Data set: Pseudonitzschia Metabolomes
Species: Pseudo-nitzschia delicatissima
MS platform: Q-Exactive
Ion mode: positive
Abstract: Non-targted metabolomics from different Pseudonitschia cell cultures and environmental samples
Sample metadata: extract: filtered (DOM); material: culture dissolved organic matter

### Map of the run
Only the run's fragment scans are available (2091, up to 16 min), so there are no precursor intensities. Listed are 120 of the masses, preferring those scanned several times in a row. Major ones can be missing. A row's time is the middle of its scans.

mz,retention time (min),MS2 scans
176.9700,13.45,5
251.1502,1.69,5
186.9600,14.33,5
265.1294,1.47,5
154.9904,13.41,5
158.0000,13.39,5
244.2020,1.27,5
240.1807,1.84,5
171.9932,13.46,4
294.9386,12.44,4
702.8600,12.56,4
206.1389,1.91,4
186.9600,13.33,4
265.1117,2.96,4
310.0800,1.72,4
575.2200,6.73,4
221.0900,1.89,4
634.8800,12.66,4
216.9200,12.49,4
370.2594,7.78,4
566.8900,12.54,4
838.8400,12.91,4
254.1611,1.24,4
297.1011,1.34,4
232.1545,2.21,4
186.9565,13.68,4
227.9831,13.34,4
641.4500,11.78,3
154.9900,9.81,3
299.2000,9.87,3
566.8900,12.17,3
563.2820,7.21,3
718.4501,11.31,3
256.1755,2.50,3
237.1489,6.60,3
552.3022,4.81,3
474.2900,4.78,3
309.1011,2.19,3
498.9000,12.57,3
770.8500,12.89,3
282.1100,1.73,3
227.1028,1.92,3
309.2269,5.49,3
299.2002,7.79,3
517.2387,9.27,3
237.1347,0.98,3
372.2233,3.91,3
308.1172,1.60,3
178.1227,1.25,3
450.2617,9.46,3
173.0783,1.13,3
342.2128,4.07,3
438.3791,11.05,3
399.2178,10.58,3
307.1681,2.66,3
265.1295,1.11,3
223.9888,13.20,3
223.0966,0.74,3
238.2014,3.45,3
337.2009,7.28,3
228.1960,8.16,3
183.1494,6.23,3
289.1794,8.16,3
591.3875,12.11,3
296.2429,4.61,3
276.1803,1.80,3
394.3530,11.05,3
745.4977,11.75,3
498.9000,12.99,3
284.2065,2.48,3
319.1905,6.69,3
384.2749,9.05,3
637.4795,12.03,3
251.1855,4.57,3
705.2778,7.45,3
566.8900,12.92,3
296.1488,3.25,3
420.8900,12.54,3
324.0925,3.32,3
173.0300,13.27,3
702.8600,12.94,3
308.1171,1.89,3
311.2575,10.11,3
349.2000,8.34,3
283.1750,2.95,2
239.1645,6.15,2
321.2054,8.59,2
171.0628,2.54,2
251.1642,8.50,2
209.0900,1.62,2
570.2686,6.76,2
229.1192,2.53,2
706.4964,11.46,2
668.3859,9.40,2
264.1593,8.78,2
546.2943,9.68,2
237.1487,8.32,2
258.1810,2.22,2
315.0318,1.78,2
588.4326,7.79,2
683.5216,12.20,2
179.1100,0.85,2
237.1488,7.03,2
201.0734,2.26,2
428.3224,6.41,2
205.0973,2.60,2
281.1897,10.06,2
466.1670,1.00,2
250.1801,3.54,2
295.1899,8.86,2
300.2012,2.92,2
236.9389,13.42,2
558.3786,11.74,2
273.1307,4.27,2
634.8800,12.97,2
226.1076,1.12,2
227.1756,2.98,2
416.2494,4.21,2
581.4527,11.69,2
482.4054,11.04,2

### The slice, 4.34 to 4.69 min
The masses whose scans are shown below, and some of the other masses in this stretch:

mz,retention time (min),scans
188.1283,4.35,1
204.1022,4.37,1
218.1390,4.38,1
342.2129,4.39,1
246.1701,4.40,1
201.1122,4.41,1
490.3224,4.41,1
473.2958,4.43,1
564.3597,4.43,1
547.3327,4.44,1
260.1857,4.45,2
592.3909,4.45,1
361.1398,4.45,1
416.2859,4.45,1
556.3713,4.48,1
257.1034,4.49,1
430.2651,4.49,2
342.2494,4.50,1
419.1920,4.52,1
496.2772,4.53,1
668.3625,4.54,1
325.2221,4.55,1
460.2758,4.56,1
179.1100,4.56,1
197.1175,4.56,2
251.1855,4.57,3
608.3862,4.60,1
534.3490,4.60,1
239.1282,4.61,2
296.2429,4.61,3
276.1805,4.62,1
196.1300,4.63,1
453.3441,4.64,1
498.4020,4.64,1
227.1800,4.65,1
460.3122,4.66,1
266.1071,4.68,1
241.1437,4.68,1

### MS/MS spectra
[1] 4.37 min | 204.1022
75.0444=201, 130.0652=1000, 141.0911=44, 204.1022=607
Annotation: Composition C12H14NO2+; not identified further.
Peaks:
204.1022 precursor
130.0652 C9H8N+ (C3H6O2 lost)
75.0444 C3H7O2+ (C9H7N lost)

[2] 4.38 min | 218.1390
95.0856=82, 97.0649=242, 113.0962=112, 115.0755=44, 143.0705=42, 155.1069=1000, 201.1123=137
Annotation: Composition C10H20NO4+; not identified further.
Peaks:
201.1123 C10H17O4+ (NH3 lost)
155.1069 C9H15O2+ (CH5NO2 lost)
143.0705 C7H11O3+ (C3H9NO lost)
115.0755 C6H11O2+ (C4H9NO2 lost)
113.0962 C7H13O+ (C3H7NO3 lost)
97.0649 C6H9O+ (C4H11NO3 lost)
95.0856 C7H11+ (C3H9NO4 lost)

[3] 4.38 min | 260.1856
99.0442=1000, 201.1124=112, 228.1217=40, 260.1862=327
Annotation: Composition C13H26NO4+; not identified further.
Peaks:
260.1862 precursor
201.1124 C10H17O4+ (C3H9N lost)
99.0442 C5H7O2+ (C8H19NO2 lost)

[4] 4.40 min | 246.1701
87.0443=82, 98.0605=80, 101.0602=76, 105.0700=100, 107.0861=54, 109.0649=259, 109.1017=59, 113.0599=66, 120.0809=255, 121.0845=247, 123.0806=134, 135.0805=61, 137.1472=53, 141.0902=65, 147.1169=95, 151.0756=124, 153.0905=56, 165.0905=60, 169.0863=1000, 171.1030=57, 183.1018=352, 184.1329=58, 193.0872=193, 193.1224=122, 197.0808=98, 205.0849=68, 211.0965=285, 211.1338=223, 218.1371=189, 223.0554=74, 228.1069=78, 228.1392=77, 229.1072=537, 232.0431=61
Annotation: Composition C12H24NO4+; not identified further.
Peaks:
211.1338 C12H19O3+ (H2O + NH3 lost)
193.1224 C12H17O2+ (2 H2O + NH3 lost)
184.1329 C10H18NO2+ (C2H6O2 lost)
183.1018 C10H15O3+
169.0863 C9H13O3+
165.0905 C10H13O2+
153.0905 C9H13O2+
151.0756 C9H11O2+
147.1169 C11H15+
135.0805 C9H11O+
123.0806 C8H11O+
113.0599 C6H9O2+ (C6H15NO2 lost)
109.1017 C8H13+ (C4H11NO4 lost)
109.0649 C7H9O+
107.0861 C8H11+
105.0700 C8H9+
101.0602 C5H9O2+ (C7H15NO2 lost)
87.0443 C4H7O2+ (C8H17NO2 lost)

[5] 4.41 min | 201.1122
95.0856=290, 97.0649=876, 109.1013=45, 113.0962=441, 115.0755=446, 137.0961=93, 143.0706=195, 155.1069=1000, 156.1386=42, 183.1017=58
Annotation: Composition C10H17O4+; not identified further. May be an in-source fragment.
Peaks:
183.1017 C10H15O3+ (H2O lost)
155.1069 C9H15O2+ (CH2O2 lost)
143.0706 C7H11O3+ (C3H6O lost)
137.0961 C9H13O+ (CH2O2 + H2O lost)
115.0755 C6H11O2+ (C4H6O2 lost)
113.0962 C7H13O+ (C3H4O3 lost)
109.1013 C8H13+ (C2H4O4 lost)
97.0649 C6H9O+ (C4H8O3 lost)
95.0856 C7H11+ (C3H6O4 lost)

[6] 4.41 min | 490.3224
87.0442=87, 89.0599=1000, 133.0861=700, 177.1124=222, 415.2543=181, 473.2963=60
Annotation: Likely COCCOCCOCCOCCOCCOCCOCCOCCOCCOCCO (C21H44O11, [M+NH4]+). Likely class: Organooxygen compounds.
Possible structures for C21H44O11 [M+NH4]+ (probability):
COCCOCCOCCOCCOCCOCCOCCOCCOCCOCCO 72%
something else 28%
Peaks:
473.2963 C21H45O11+ (NH3 lost)
415.2543 C18H39O10+ from *OCCOCCOCCOCCOCCOCCOCCOCCOCCO
177.1124 C8H17O4+
133.0861 C6H13O3+
89.0599 C4H9O2+
87.0442 C4H7O2+

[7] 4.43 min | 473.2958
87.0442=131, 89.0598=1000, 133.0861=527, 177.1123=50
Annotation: Appears at about the same time as scan 6, and together they fit one molecule, C21H44O11, as [M+NH4]+ there and [M+H]+ here. So this ion is probably C21H45O11+.
Peaks:
177.1123 C8H17O4+
133.0861 C6H13O3+
89.0598 C4H9O2+
87.0442 C4H7O2+

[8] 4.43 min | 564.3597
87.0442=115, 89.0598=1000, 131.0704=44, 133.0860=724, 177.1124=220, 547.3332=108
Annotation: Level 2: dodecaethylene glycol | C24H50O13 | [M+NH4]+ | OCCOCCOCCOCCOCCOCCOCCOCCOCCOCCOCCOCCO. Class: Organic oxygen compounds / Organooxygen compounds.
Peaks:
547.3332 C24H51O13+ (NH3 lost)
177.1124 C8H17O4+ from *CCOCCOCCOCCO
133.0860 C6H13O3+ from *CCOCCOCCO
131.0704 C6H11O3+
89.0598 C4H9O2+ from *CCOCCO
87.0442 C4H7O2+

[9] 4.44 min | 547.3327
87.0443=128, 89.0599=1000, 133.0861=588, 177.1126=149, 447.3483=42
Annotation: Elutes with scan 8, and the two masses fit one molecule, C24H50O13, as [M+NH4]+ there and [M+H]+ here. Likely dodecaethylene glycol, OCCOCCOCCOCCOCCOCCOCCOCCOCCOCCOCCOCCO (C24H50O13, [M+H]+). Likely class: Organooxygen compounds.
Possible structures for C24H50O13 [M+H]+ (probability):
dodecaethylene glycol, OCCOCCOCCOCCOCCOCCOCCOCCOCCOCCOCCOCCO 84%
something else 16%
Peaks:
177.1126 C8H17O4+ from *CCOCCOCCOCCO
133.0861 C6H13O3+ from *CCOCCOCCO
89.0599 C4H9O2+ from *CCOCCO
87.0443 C4H7O2+

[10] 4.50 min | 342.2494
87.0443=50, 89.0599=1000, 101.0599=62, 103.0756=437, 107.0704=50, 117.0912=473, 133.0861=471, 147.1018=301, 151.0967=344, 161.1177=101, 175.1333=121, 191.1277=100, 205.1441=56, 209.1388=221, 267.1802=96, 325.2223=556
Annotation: Likely formula C15H32O7 ([M+NH4]+, ion C15H36NO7+). Likely class: Organooxygen compounds.
Peaks:
325.2223 C15H33O7+ (NH3 lost)
267.1802 C12H27O6+ (C3H9NO lost)
209.1388 C9H21O5+ (C6H15NO2 lost)
175.1333 C9H19O3+
161.1177 C8H17O3+
151.0967 C6H15O4+ (C9H21NO3 lost)
147.1018 C7H15O3+
133.0861 C6H13O3+
117.0912 C6H13O2+
107.0704 C4H11O3+
103.0756 C5H11O2+
101.0599 C5H9O2+
89.0599 C4H9O2+
87.0443 C4H7O2+

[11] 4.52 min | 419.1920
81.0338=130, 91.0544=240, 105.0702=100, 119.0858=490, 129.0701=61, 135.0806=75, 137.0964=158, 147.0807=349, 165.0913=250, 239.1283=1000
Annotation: Likely formula C19H30O10 ([M+H]+, ion C19H31O10+).
Peaks:
239.1283 C13H19O4+ (C6H12O6 lost)
165.0913 C10H13O2+
147.0807 C10H11O+
137.0964 C9H13O+
135.0806 C9H11O+
129.0701 C10H9+
119.0858 C9H11+
105.0702 C8H9+
91.0544 C7H7+
81.0338 C5H5O+

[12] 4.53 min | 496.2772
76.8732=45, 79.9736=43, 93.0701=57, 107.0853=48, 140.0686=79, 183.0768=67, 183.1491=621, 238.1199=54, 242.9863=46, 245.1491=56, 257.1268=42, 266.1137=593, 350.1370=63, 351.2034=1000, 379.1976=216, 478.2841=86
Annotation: Likely formula C23H37N5O7 ([M+H]+, ion C23H38N5O7+).
Possible structures for C23H37N5O7 [M+H]+ (probability):
CCC(C)C(NC(=O)C1CCCN1C(=O)CNC(=O)C1CCC(=O)N1)C(=O)NC(C(=O)O)C(C)C (in silico) 15%
CC(C)CC(NC(=O)C1CCCN1C(=O)CNC(=O)C1CCC(=O)N1)C(=O)NC(C(=O)O)C(C)C (in silico) 4%
something else 81%
Peaks:
379.1976 C18H27N4O5+ (C5H11NO2 lost)
351.2034 C17H27N4O4+ (C6H11NO3 lost)
266.1137 C12H16N3O4+
245.1491 C11H21N2O4+
183.1491 C10H19N2O+
183.0768 C8H11N2O3+
107.0853 C8H11+
93.0701 C7H9+

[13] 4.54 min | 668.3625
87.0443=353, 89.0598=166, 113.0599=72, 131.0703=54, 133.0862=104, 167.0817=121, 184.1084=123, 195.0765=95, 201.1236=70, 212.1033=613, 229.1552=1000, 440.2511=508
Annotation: Likely formula C30H49N7O10 ([M+H]+, ion C30H50N7O10+).
Peaks:
229.1552 C11H21N2O3+
212.1033 C9H14N3O3+
201.1236 C9H17N2O3+
195.0765 C9H11N2O3+
184.1084 C8H14N3O2+
167.0817 C8H11N2O2+
133.0862 C6H13O3+
131.0703 C6H11O3+
113.0599 C6H9O2+
89.0598 C4H9O2+
87.0443 C4H7O2+

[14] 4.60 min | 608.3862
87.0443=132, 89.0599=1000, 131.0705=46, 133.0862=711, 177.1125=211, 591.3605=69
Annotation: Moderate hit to HO-PEG13-OH, OCCOCCOCCOCCOCCOCCOCCOCCOCCOCCOCCOCCOCCO; C26H54O14 as [M+NH4]+. The formula is firmer than the structure.
Peaks:
177.1125 C8H17O4+
133.0862 C6H13O3+
89.0599 C4H9O2+
87.0443 C4H7O2+

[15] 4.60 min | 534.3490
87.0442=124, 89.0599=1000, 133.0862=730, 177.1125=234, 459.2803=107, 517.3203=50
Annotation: Likely formula C23H48O12 ([M+NH4]+, ion C23H52NO12+).
Peaks:
517.3203 C23H49O12+ (NH3 lost)
459.2803 C20H43O11+ (C3H9NO lost)
177.1125 C8H17O4+
133.0862 C6H13O3+
89.0599 C4H9O2+
87.0442 C4H7O2+

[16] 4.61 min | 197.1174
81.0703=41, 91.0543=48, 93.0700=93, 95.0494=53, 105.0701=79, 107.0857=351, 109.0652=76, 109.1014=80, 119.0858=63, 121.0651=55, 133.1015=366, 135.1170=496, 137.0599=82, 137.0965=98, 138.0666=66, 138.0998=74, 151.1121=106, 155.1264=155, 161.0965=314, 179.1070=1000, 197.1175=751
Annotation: Loliolide, C11H16O3, [M+H]+, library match (level 2). SMILES OC1CC(C)(C)C2=CC(=O)OC2(C)C1.
Peaks:
197.1175 precursor
179.1070 C11H15O2+ (H2O lost)
161.0965 C11H13O+ (2 H2O lost)
151.1121 C10H15O+ (CH2O2 lost)
137.0965 C9H13O+ (C2H4O2 lost)
137.0599 C8H9O2+ (C3H8O lost)
135.1170 C10H15+ (CH2O3 lost)
133.1015 C10H13+ (CH2O2 + H2O lost)
121.0651 C8H9O+ (C3H8O2 lost)
119.0858 C9H11+ (C2H6O3 lost)
109.1014 C8H13+ (C3H4O3 lost)
109.0652 C7H9O+ (C4H8O2 lost)
107.0857 C8H11+ (C3H6O3 lost)
105.0701 C8H9+ (C3H8O3 lost)
95.0494 C6H7O+ (C5H10O2 lost)
93.0700 C7H9+ (C4H8O3 lost)
91.0543 C7H7+ (C4H10O3 lost)
81.0703 C6H9+ (C5H8O3 lost)

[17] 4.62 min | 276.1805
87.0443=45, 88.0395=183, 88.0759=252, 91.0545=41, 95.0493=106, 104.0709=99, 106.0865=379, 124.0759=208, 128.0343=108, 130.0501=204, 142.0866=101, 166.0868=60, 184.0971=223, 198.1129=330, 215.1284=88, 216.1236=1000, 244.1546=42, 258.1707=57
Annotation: Likely formula C13H25NO5 ([M+H]+, ion C13H26NO5+).
Peaks:
258.1707 C13H24NO4+ (H2O lost)
244.1546 C12H22NO4+ (CH4O lost)
216.1236 C10H18NO4+ (C3H8O lost)
215.1284 C11H19O4+ (C2H7NO lost)
198.1129 C10H16NO3+
142.0866 C7H12NO2+ (C6H14O3 lost)
130.0501 C5H8NO3+ (C8H18O2 lost)
128.0343 C5H6NO3+
124.0759 C7H10NO+
106.0865 C4H12NO2+ (C9H14O3 lost)
104.0709 C4H10NO2+ (C9H16O3 lost)
95.0493 C6H7O+
91.0545 C7H7+
88.0759 C4H10NO+ (C9H16O4 lost)
88.0395 C3H6NO2+ (C10H20O3 lost)
87.0443 C4H7O2+ (C9H19NO3 lost)

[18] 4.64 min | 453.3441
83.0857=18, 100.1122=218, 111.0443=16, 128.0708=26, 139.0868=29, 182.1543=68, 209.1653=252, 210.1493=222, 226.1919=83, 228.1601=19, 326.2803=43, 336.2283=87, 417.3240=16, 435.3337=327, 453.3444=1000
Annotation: Composition C24H45N4O4+; not identified further. Likely class: Lactams.
Peaks:
453.3444 precursor
435.3337 C24H43N4O3+ (H2O lost)
417.3240 C24H41N4O2+ (2 H2O lost)
336.2283 C18H30N3O3+ (C6H15NO lost)
326.2803 C18H36N3O2+ (C6H9NO2 lost)
228.1601 C12H22NO3+
226.1919 C12H24N3O+
210.1493 C12H20NO2+
209.1653 C12H21N2O+
182.1543 C11H20NO+
139.0868 C7H11N2O+
128.0708 C6H10NO2+
111.0443 C6H7O2+
100.1122 C6H14N+
83.0857 C6H11+

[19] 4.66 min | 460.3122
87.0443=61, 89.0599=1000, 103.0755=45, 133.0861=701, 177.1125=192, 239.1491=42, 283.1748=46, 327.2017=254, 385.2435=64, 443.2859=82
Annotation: Likely formula C20H42O10 ([M+NH4]+, ion C20H46NO10+). Likely class: Organooxygen compounds.
Possible structures for C20H42O10 [M+NH4]+ (probability):
CC(O)COC(C)COCCOCCOCCOCCOCCOCCOCCO (in silico) 9%
CC(CO)OCC(C)OCCOCCOCCOCCOCCOCCOCCO (in silico) 6%
something else 85%
Peaks:
443.2859 C20H43O10+ (NH3 lost)
385.2435 C17H37O9+ (C3H9NO lost)
327.2017 C14H31O8+ (C6H15NO2 lost)
283.1748 C12H27O7+ (C8H19NO3 lost)
239.1491 C10H23O6+
177.1125 C8H17O4+
133.0861 C6H13O3+
103.0755 C5H11O2+
89.0599 C4H9O2+
87.0443 C4H7O2+

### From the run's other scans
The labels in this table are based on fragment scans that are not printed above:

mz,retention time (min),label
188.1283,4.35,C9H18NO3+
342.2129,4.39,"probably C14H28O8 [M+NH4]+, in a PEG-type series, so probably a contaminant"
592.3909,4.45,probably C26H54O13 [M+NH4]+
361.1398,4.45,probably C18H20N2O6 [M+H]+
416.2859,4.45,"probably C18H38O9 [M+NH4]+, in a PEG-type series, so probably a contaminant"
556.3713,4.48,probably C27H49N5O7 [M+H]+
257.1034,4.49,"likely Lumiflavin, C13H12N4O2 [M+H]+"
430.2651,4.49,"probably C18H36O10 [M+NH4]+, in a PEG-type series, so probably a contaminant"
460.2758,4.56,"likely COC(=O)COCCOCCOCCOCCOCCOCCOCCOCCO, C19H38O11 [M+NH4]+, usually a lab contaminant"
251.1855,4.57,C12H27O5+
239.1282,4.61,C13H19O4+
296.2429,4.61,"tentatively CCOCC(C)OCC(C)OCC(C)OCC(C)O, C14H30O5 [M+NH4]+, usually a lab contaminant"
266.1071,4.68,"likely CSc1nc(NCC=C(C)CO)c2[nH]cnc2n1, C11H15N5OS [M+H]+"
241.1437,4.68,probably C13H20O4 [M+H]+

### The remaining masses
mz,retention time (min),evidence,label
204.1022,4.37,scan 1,C12H14NO2+
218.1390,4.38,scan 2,C10H20NO4+
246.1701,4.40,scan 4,C12H24NO4+
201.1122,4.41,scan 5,C10H17O4+
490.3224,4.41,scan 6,"likely COCCOCCOCCOCCOCCOCCOCCOCCOCCOCCO, C21H44O11 [M+NH4]+, usually a lab contaminant"
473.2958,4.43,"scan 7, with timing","probably [M+H]+ of the molecule that gives 490.3224 (likely COCCOCCOCCOCCOCCOCCOCCOCCOCCOCCO), usually a lab contaminant"
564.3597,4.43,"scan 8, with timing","probably [M+NH4]+ of the molecule that gives 547.3327 (likely dodecaethylene glycol), usually a lab contaminant"
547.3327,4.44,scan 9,"likely dodecaethylene glycol, C24H50O13 [M+H]+, usually a lab contaminant"
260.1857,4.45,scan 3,C13H26NO4+
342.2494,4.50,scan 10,"probably C15H32O7 [M+NH4]+, in a PEG-type series, so probably a contaminant"
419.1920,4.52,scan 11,probably C19H30O10 [M+H]+
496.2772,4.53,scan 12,probably C23H37N5O7 [M+H]+
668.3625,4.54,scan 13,probably C30H49N7O10 [M+H]+
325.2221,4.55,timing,"probably [M+H]+ of the molecule that gives 342.2494 (C15H32O7), in a PEG-type series, so probably a contaminant"
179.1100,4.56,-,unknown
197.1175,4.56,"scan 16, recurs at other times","putatively Loliolide, C11H16O3 [M+H]+ (perhaps background, or a peak's tail)"
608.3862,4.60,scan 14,"tentatively HO-PEG13-OH or an isomer, C26H54O14 [M+NH4]+, usually a lab contaminant"
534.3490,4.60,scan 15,"probably C23H48O12 [M+NH4]+, in a PEG-type series, so probably a contaminant"
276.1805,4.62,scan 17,probably C13H25NO5 [M+H]+
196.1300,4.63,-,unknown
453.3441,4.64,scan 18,C24H45N4O4+
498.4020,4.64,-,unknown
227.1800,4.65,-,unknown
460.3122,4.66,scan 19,"probably C20H42O10 [M+NH4]+, in a PEG-type series, so probably a contaminant"

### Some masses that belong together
- At 4.41 min, 2 masses probably come from one molecule, likely COCCOCCOCCOCCOCCOCCOCCOCCOCCOCCO (C21H44O11), usually a lab contaminant: 490.3224 [M+NH4]+ and 473.2958 [M+H]+.
- At 4.44 min, 2 masses probably come from one molecule, likely dodecaethylene glycol (C24H50O13), usually a lab contaminant: 547.3327 [M+H]+ and 564.3597 [M+NH4]+.
- At 4.50 min, 2 masses probably come from one molecule, C15H32O7, in a PEG-type series, so probably a contaminant: 342.2494 [M+NH4]+ and 325.2221 [M+H]+.